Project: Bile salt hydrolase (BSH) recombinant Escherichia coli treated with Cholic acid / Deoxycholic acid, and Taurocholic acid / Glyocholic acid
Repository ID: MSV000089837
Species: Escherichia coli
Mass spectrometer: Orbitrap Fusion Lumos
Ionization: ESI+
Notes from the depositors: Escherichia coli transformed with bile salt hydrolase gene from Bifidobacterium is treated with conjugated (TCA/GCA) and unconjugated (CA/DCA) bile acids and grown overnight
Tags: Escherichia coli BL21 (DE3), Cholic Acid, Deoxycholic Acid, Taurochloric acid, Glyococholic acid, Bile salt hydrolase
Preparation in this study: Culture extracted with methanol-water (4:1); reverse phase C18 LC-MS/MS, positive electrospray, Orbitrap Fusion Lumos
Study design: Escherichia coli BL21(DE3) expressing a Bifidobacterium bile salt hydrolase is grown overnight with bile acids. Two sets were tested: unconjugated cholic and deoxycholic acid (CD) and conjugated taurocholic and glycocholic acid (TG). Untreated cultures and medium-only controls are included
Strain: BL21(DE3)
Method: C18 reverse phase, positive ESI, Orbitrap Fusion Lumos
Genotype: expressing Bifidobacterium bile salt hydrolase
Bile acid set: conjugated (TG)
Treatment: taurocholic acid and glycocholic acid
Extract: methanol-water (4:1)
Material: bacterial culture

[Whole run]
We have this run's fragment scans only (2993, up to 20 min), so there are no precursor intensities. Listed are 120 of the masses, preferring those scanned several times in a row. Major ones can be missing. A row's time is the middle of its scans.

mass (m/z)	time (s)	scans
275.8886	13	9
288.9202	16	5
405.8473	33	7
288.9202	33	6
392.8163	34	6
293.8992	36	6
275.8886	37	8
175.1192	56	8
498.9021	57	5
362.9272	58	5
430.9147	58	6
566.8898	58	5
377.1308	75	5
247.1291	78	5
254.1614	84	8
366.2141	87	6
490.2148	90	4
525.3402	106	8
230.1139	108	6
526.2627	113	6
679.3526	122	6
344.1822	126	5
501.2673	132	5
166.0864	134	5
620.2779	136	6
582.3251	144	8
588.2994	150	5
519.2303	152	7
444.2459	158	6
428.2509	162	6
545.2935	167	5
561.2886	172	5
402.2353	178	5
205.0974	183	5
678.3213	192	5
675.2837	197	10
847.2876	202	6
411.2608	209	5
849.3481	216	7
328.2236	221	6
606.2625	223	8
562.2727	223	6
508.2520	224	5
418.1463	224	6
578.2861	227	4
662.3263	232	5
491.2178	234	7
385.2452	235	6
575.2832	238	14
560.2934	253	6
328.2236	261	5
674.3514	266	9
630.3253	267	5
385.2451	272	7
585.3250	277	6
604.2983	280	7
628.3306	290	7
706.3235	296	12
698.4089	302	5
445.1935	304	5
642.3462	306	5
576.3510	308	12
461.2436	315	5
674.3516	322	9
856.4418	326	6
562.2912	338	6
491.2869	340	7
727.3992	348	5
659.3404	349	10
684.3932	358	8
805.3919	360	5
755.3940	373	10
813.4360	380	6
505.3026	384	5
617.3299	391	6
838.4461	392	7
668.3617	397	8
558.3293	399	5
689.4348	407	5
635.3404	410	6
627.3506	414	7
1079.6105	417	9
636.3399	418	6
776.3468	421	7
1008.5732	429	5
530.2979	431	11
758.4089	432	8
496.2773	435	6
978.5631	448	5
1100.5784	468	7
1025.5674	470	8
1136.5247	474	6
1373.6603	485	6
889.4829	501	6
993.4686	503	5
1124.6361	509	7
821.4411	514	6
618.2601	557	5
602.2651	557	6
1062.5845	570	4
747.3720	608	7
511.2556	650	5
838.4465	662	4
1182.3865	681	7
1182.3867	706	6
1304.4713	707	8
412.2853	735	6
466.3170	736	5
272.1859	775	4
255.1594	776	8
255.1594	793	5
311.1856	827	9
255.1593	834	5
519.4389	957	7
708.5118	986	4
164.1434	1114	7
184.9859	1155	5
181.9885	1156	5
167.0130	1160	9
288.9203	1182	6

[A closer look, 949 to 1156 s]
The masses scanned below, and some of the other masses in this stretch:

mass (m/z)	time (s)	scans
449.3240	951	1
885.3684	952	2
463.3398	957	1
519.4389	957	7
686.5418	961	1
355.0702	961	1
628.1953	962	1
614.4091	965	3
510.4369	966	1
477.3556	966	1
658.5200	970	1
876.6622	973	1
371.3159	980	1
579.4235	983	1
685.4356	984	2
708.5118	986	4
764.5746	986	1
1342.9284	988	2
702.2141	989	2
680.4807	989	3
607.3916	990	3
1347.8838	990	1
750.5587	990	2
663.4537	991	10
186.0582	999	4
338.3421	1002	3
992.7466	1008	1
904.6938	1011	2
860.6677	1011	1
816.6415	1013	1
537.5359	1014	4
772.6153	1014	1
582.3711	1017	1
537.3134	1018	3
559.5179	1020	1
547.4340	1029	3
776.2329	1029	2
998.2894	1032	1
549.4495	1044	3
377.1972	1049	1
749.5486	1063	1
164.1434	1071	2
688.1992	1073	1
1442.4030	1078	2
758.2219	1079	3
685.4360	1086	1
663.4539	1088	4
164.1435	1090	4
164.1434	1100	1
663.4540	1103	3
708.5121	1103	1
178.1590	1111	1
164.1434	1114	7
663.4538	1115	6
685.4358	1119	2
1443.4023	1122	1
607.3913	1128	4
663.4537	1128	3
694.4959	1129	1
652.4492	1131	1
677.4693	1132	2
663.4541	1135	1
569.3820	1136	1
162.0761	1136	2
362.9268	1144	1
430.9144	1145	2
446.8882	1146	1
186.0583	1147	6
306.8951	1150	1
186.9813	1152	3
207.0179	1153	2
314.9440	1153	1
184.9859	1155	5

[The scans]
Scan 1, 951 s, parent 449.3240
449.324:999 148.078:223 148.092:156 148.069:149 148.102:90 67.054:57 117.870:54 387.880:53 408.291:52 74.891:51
Small ions: 67.054 C5H7+.

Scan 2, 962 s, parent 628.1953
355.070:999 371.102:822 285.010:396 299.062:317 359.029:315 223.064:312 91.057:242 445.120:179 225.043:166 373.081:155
Likely siloxane background ion. (p = 0.95)

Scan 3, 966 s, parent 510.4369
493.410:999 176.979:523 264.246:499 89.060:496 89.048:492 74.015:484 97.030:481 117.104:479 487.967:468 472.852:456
Composition C27H60NO7+; not identified further. A better scan would help confirm this. Some main peaks are unassigned, so the spectrum may be mixed.

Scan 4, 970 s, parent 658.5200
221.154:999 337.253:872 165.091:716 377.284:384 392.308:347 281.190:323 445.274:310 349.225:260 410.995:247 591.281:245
Small ions: 165.091 C10H13O2+. Ranked ion formulas (unconfirmed): C44H68NO3+, score 0.43.

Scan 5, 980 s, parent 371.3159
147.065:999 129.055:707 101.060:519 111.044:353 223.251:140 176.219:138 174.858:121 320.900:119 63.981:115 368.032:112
Tentatively Di(2-ethylhexyl) adipate, CCCCC(CC)COC(=O)CCCCC(=O)OCC(CC)CCCC (C22H42O4, [M+H]+). (p = 0.69). Class: Fatty Acyls.
Annotated peaks: 147.065 C6H11O4+; 129.055 C6H9O3+; 111.044 C6H7O2+; 101.060 C5H9O2+
Chance of each structure for C22H42O4 [M+H]+: Di(2-ethylhexyl) adipate, CCCCC(CC)COC(=O)CCCCC(=O)OCC(CC)CCCC, p=0.69; bis(2,2,4-trimethylpentyl) hexanedioate, CC(C)CC(C)(C)COC(=O)CCCCC(=O)OCC(C)(C)CC(C)C, p=0.05; Dioctyl adipate, CCCCCCCCOC(=O)CCCCC(=O)OCCCCCCCC, p=0.04; other, p=0.22

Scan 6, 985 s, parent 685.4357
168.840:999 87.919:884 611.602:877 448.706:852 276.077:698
Tentative composition C42H63NaO4P+. This ion alone may not settle the call. Some main peaks are unassigned, so the spectrum may be mixed.

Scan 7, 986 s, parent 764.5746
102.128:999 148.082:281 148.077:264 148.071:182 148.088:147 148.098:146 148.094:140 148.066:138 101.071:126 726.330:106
Small ions: 102.128 C6H16N+, 101.071 C4H9N2O+.

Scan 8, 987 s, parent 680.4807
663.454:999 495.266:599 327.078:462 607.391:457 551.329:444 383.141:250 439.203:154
Tentative composition C42H67NO4P+. (p = 0.50). Class: Organic phosphoric acids and derivatives.
Annotated peaks: 663.454 C42H64O4P+ (loss of NH3); 607.391 C38H56O4P+ (loss of C4H11N); 551.329 C34H48O4P+; 495.266 C30H40O4P+; 439.203 C26H32O4P+; 383.141 C22H24O4P+; 327.078 C18H16O4P+
Chance of each structure for C42H63O4P [M+NH4]+: Tris(2,4-di-tert-butylphenyl)phosphate, CC(C)(C)c1ccc(OP(=O)(Oc2ccc(C(C)(C)C)cc2C(C)(C)C)Oc2ccc(C(C)(C)C)cc2C(C)(C)C)c(C(C)(C)C)c1, p=0.19; tris[4-(2,4,4-trimethylpentan-2-yl)phenyl] phosphate, CC(C)(C)CC(C)(C)c1ccc(OP(=O)(Oc2ccc(C(C)(C)CC(C)(C)C)cc2)Oc2ccc(C(C)(C)CC(C)(C)C)cc2)cc1, p=0.04; tris(3,5-ditert-butylphenyl) phosphate, CC(C)(C)c1cc(OP(=O)(Oc2cc(C(C)(C)C)cc(C(C)(C)C)c2)Oc2cc(C(C)(C)C)cc(C(C)(C)C)c2)cc(C(C)(C)C)c1, p=0.03; other, p=0.74

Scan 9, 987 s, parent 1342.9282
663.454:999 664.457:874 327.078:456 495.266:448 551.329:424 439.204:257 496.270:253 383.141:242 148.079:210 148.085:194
Tentative composition C84H130NO8P2+. This ion alone may not settle the call. Some main peaks are unassigned, so the spectrum may be mixed.

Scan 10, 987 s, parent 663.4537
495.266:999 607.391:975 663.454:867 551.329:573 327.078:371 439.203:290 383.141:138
Putatively Tris(2,4-di-tert-butylphenyl)phosphate (C42H63O4P, [M+H]+): CC(C)(C)c1ccc(OP(=O)(Oc2ccc(C(C)(C)C)cc2C(C)(C)C)Oc2ccc(C(C)(C)C)cc2C(C)(C)C)c(C(C)(C)C)c1. Class: Organic acids and derivatives > Organic phosphoric acids and derivatives.
Annotated peaks: 663.454 C42H64O4P+ (precursor); 607.391 C38H56O4P+ (loss of C4H8); 551.329 C34H48O4P+; 495.266 C30H40O4P+; 439.203 C26H32O4P+; 383.141 C22H24O4P+

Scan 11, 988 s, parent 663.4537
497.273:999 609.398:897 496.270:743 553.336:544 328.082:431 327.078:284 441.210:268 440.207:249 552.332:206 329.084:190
Likely formula C42H63O4P ([M+H]+, ion C42H64O4P+). Some main peaks are unassigned, so the spectrum may be mixed.

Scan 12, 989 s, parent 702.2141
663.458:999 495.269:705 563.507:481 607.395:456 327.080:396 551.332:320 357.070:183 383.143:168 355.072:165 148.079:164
Likely siloxane background ion. A better scan would help confirm this. (p = 0.93)

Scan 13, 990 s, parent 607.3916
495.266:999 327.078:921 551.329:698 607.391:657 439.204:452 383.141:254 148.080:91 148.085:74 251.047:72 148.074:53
Likely formula C38H55O4P ([M+H]+, ion C38H56O4P+). (p = 0.94). Class: Organic phosphoric acids and derivatives.
Annotated peaks: 607.391 C38H56O4P+ (precursor); 551.329 C34H48O4P+ (loss of C4H8); 495.266 C30H40O4P+; 439.204 C26H32O4P+; 383.141 C22H24O4P+; 327.078 C18H16O4P+; 251.047 C12H12O4P+
Chance of each structure for C38H55O4P [M+H]+: CC(C)(C)c1ccc(OP(=O)(Oc2ccc(C(C)(C)C)cc2C(C)(C)C)Oc2ccc(C(C)(C)C)cc2C(C)(C)C)cc1 (in silico), p=0.15; (2-tert-butylphenyl) bis(2,4-ditert-butylphenyl) phosphate, CC(C)(C)c1ccc(OP(=O)(Oc2ccccc2C(C)(C)C)Oc2ccc(C(C)(C)C)cc2C(C)(C)C)c(C(C)(C)C)c1, p=0.14; other, p=0.71

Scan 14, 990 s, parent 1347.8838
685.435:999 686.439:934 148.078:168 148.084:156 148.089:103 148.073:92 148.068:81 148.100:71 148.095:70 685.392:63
Tentative composition C84H126NaO8P2+. This ion alone may not settle the call. Some main peaks are unassigned, so the spectrum may be mixed.

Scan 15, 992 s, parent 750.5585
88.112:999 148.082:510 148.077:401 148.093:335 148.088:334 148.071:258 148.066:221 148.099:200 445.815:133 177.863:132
Small ions: 88.112 C5H14N+.

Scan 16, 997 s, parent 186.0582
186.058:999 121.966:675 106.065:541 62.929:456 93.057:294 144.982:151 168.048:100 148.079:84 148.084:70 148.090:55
Likely metal adduct ion. (p = 0.51)

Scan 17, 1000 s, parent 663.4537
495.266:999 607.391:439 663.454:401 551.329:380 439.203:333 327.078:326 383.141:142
C42H63O4P, [M+H]+: Tris(2,4-di-tert-butylphenyl)phosphate or an isomer (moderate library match). C(C)(C)(C)c1ccc(OP(=O)(Oc2ccc(C(C)(C)C)cc2C(C)(C)C)Oc2ccc(C(C)(C)C)cc2C(C)(C)C)c(C(C)(C)C)c1. Class: Organic phosphoric acids and derivatives.
Annotated peaks: 663.454 C42H64O4P+ (precursor); 607.391 C38H56O4P+ (loss of C4H8); 551.329 C34H48O4P+; 495.266 C30H40O4P+; 439.203 C26H32O4P+; 383.141 C22H24O4P+

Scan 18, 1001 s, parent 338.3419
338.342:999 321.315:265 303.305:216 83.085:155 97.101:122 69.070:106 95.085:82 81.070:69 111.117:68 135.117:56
Likely formula C22H43NO ([M+H]+, ion C22H44NO+). (p = 0.97). Class: Fatty Acyls.
Annotated peaks: 338.342 C22H44NO+ (precursor); 321.315 C22H41O+ (loss of NH3); 303.305 C22H39+ (loss of H2O + NH3); 135.117 C10H15+; 111.117 C8H15+; 97.101 C7H13+; 95.085 C7H11+; 83.085 C6H11+; 81.070 C6H9+; 69.070 C5H9+

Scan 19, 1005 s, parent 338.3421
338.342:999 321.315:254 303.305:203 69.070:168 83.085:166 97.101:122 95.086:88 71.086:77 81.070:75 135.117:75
[M+H]+ of C22H43NO. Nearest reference: FA 22:1 amide; the fit is partial. Belongs to fatty acid amide.
Annotated peaks: 338.342 C22H44NO+ (precursor); 321.315 C22H41O+ (loss of NH3); 303.305 C22H39+ (loss of H2O + NH3); 135.117 C10H15+; 97.101 C7H13+; 95.086 C7H11+; 83.085 C6H11+; 81.070 C6H9+; 71.086 C5H11+; 69.070 C5H9+

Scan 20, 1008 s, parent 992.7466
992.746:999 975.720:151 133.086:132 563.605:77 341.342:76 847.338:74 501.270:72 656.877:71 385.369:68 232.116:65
Mass differences fit NH3 to 975.720. Small ions: 133.086 C6H13O3+. Often a marker: 133.086 (polyethylene glycol unit); isomers are possible.

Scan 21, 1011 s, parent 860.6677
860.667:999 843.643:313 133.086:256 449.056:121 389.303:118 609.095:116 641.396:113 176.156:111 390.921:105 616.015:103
Small ions: 133.086 C6H13O3+. Often a marker: 133.086 (polyethylene glycol unit); isomers are possible.

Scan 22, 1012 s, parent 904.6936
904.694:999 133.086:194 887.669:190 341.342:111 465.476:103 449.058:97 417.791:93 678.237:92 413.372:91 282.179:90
Tentative composition C46H98NO15+. The call may need more than this one scan.

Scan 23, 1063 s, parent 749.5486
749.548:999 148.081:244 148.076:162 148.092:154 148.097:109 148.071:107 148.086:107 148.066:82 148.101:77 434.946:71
Unknown.

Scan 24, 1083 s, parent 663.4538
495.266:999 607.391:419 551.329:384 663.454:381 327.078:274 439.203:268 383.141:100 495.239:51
Level 3: C42H63O4P | [M+H]+ | Tris(2,4-di-tert-butylphenyl)phosphate or isomer | CC(C)(C)c1cc(C(C)(C)C)ccc1OP(=O)(Oc1ccc(C(C)(C)C)cc1C(C)(C)C)Oc1ccc(C(C)(C)C)cc1C(C)(C)C.
Annotated peaks: 663.454 C42H64O4P+ (precursor); 607.391 C38H56O4P+ (loss of C4H8); 551.329 C34H48O4P+; 495.266 C30H40O4P+; 439.203 C26H32O4P+; 383.141 C22H24O4P+

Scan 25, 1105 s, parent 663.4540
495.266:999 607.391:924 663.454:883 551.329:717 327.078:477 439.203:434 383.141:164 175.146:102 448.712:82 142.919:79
Tentative: Tris(2,4-di-tert-butylphenyl)phosphate (C42H63O4P, [M+H]+), CC(C)(C)c1ccc(OP(=O)(Oc2ccc(C(C)(C)C)cc2C(C)(C)C)Oc2ccc(C(C)(C)C)cc2C(C)(C)C)c(C(C)(C)C)c1, or a close isomer. Class: Organic acids and derivatives > Organic phosphoric acids and derivatives.
Annotated peaks: 663.454 C42H64O4P+ (precursor); 607.391 C38H56O4P+ (loss of C4H8); 551.329 C34H48O4P+; 495.266 C30H40O4P+; 439.203 C26H32O4P+; 383.141 C22H24O4P+

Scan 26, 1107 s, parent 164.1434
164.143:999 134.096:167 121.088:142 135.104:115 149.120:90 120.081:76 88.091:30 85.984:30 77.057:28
Likely formula C11H17N ([M+H]+, ion C11H18N+). (p = 0.95). Class: Pyridines and derivatives.
Annotated peaks: 164.143 C11H18N+ (precursor); 149.120 C10H15N+•; 135.104 C9H13N+•; 134.096 C9H12N+ (loss of C2H6); 121.088 C8H11N+•; 120.081 C8H10N+ (loss of C3H8)

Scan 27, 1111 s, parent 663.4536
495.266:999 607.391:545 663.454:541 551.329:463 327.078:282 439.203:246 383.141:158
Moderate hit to Tris(2,4-di-tert-butylphenyl)phosphate, CC(C)(C)c1ccc(OP(=O)(Oc2ccc(C(C)(C)C)cc2C(C)(C)C)Oc2ccc(C(C)(C)C)cc2C(C)(C)C)c(C(C)(C)C)c1; C42H63O4P as [M+H]+. The formula is firmer than the structure. Compound class: Organic phosphoric acids and derivatives.
Annotated peaks: 663.454 C42H64O4P+ (precursor); 607.391 C38H56O4P+ (loss of C4H8); 551.329 C34H48O4P+; 495.266 C30H40O4P+; 439.203 C26H32O4P+; 383.141 C22H24O4P+

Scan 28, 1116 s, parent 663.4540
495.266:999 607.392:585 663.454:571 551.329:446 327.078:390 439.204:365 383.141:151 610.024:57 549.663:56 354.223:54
[M+H]+ of C42H63O4P. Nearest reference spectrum Tris(2,4-di-tert-butylphenyl)phosphate, CC(C)(C)c1ccc(OP(=O)(Oc2ccc(C(C)(C)C)cc2C(C)(C)C)Oc2ccc(C(C)(C)C)cc2C(C)(C)C)c(C(C)(C)C)c1; the fit is partial, so an isomer is as likely.
Annotated peaks: 663.454 C42H64O4P+ (precursor); 607.392 C38H56O4P+ (loss of C4H8); 551.329 C34H48O4P+; 495.266 C30H40O4P+; 439.204 C26H32O4P+; 383.141 C22H24O4P+

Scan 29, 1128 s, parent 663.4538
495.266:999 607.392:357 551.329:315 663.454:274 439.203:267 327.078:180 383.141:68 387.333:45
[M+H]+ of Tris(2,4-di-tert-butylphenyl)phosphate (C42H63O4P); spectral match. CC(C)(C)c1ccc(OP(=O)(Oc2ccc(C(C)(C)C)cc2C(C)(C)C)Oc2ccc(C(C)(C)C)cc2C(C)(C)C)c(C(C)(C)C)c1.
Annotated peaks: 663.454 C42H64O4P+ (precursor); 607.392 C38H56O4P+ (loss of C4H8); 551.329 C34H48O4P+; 495.266 C30H40O4P+; 439.203 C26H32O4P+; 383.141 C22H24O4P+

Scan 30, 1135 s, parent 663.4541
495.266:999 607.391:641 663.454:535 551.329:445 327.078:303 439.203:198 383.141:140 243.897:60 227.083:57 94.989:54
[M+H]+ of C42H63O4P. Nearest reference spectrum Tris(2,4-di-tert-butylphenyl)phosphate, CC(C)(C)c1ccc(OP(=O)(Oc2ccc(C(C)(C)C)cc2C(C)(C)C)Oc2ccc(C(C)(C)C)cc2C(C)(C)C)c(C(C)(C)C)c1; the fit is partial, so an isomer is as likely. Compound class: Organic acids and derivatives > Organic phosphoric acids and derivatives.
Annotated peaks: 663.454 C42H64O4P+ (precursor); 607.391 C38H56O4P+ (loss of C4H8); 551.329 C34H48O4P+; 495.266 C30H40O4P+; 439.203 C26H32O4P+; 383.141 C22H24O4P+

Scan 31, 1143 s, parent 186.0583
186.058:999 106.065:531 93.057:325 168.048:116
Likely formula C8H11NO2S ([M+H]+, ion C8H12NO2S+). (p = 0.80). Class: Pyridines and derivatives.
Annotated peaks: 186.058 C8H12NO2S+ (precursor); 168.048 C8H10NOS+ (loss of H2O); 106.065 C7H8N+ (loss of CH4O2S); 93.057 C6H7N+•

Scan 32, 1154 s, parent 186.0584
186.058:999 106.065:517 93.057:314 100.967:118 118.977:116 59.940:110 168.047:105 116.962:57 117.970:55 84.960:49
Likely formula C8H11NO2S ([M+H]+, ion C8H12NO2S+). (p = 0.91). Class: Pyridines and derivatives.
Annotated peaks: 186.058 C8H12NO2S+ (precursor); 168.047 C8H10NOS+ (loss of H2O); 106.065 C7H8N+ (loss of CH4O2S); 93.057 C6H7N+•
Chance of each structure for C8H11NO2S [M+H]+: 3-(2-methylsulfonylethyl)pyridine, CS(=O)(=O)CCc1cccnc1, p=0.10; other, p=0.90

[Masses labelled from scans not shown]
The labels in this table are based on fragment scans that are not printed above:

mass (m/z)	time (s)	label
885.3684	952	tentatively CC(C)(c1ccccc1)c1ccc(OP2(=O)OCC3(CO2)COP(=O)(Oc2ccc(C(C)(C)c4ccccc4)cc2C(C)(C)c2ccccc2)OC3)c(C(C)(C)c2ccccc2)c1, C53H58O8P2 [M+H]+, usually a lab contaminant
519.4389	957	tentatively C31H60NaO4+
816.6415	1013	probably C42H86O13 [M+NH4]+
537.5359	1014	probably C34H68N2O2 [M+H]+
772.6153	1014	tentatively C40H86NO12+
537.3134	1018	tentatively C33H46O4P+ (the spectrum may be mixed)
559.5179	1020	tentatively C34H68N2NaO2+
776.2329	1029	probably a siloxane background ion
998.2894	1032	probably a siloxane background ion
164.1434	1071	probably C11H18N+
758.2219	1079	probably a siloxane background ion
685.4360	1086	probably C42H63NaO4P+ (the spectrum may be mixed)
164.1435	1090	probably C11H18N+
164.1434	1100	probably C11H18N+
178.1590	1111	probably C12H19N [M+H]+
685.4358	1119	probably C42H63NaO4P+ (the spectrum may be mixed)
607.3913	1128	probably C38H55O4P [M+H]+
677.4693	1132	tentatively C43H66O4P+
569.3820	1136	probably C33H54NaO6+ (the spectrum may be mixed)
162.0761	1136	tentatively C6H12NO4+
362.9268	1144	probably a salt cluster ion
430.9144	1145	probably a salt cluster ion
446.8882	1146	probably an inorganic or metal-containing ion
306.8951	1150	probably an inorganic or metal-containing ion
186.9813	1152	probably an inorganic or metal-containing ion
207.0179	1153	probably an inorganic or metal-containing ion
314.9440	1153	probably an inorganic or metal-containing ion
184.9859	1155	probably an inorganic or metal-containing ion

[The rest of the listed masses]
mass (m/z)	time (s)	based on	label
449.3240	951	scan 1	no label
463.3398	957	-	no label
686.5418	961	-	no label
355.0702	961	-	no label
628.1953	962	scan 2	probably a siloxane background ion
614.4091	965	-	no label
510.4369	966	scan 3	probably C27H60NO7+ (the spectrum may be mixed)
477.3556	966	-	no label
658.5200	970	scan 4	no label
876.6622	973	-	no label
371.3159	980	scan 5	tentatively Di(2-ethylhexyl) adipate, C22H42O4 [M+H]+, usually a lab contaminant
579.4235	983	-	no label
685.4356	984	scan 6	tentatively C42H63NaO4P+ (the spectrum may be mixed)
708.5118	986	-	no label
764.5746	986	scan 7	no label
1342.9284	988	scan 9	tentatively C84H130NO8P2+ (the spectrum may be mixed)
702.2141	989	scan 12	probably a siloxane background ion
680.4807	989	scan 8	tentatively C42H67NO4P+
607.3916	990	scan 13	probably C38H55O4P [M+H]+
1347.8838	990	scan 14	tentatively C84H126NaO8P2+ (the spectrum may be mixed)
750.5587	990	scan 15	no label
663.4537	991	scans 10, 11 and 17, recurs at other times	putatively Tris(2,4-di-tert-butylphenyl)phosphate, C42H63O4P [M+H]+, usually a lab contaminant (perhaps background, or a peak's tail)
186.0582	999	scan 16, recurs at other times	probably a metal adduct ion (perhaps background, or a peak's tail)
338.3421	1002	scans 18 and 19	tentatively FA 22:1 amide or an isomer, C22H43NO [M+H]+, usually a lab contaminant
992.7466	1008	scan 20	no label
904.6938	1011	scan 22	tentatively C46H98NO15+
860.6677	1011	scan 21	no label
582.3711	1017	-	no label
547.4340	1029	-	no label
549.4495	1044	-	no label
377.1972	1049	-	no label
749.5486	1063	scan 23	no label
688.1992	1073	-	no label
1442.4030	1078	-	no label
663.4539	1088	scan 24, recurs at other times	tentatively Tris(2,4-di-tert-butylphenyl)phosphate or an isomer, C42H63O4P [M+H]+, usually a lab contaminant (perhaps background, or a peak's tail)
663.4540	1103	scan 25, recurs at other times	tentatively Tris(2,4-di-tert-butylphenyl)phosphate or an isomer, C42H63O4P [M+H]+, usually a lab contaminant (perhaps background, or a peak's tail)
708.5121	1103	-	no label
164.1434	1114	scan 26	probably C11H17N [M+H]+
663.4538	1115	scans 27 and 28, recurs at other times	tentatively Tris(2,4-di-tert-butylphenyl)phosphate or an isomer, C42H63O4P [M+H]+, usually a lab contaminant (perhaps background, or a peak's tail)
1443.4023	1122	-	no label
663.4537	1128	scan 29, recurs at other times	putatively Tris(2,4-di-tert-butylphenyl)phosphate, C42H63O4P [M+H]+, usually a lab contaminant (perhaps background, or a peak's tail)
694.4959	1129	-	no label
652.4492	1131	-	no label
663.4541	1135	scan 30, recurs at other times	tentatively Tris(2,4-di-tert-butylphenyl)phosphate or an isomer, C42H63O4P [M+H]+, usually a lab contaminant (perhaps background, or a peak's tail)
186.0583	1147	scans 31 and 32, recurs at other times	probably C8H11NO2S [M+H]+ (perhaps background, or a peak's tail)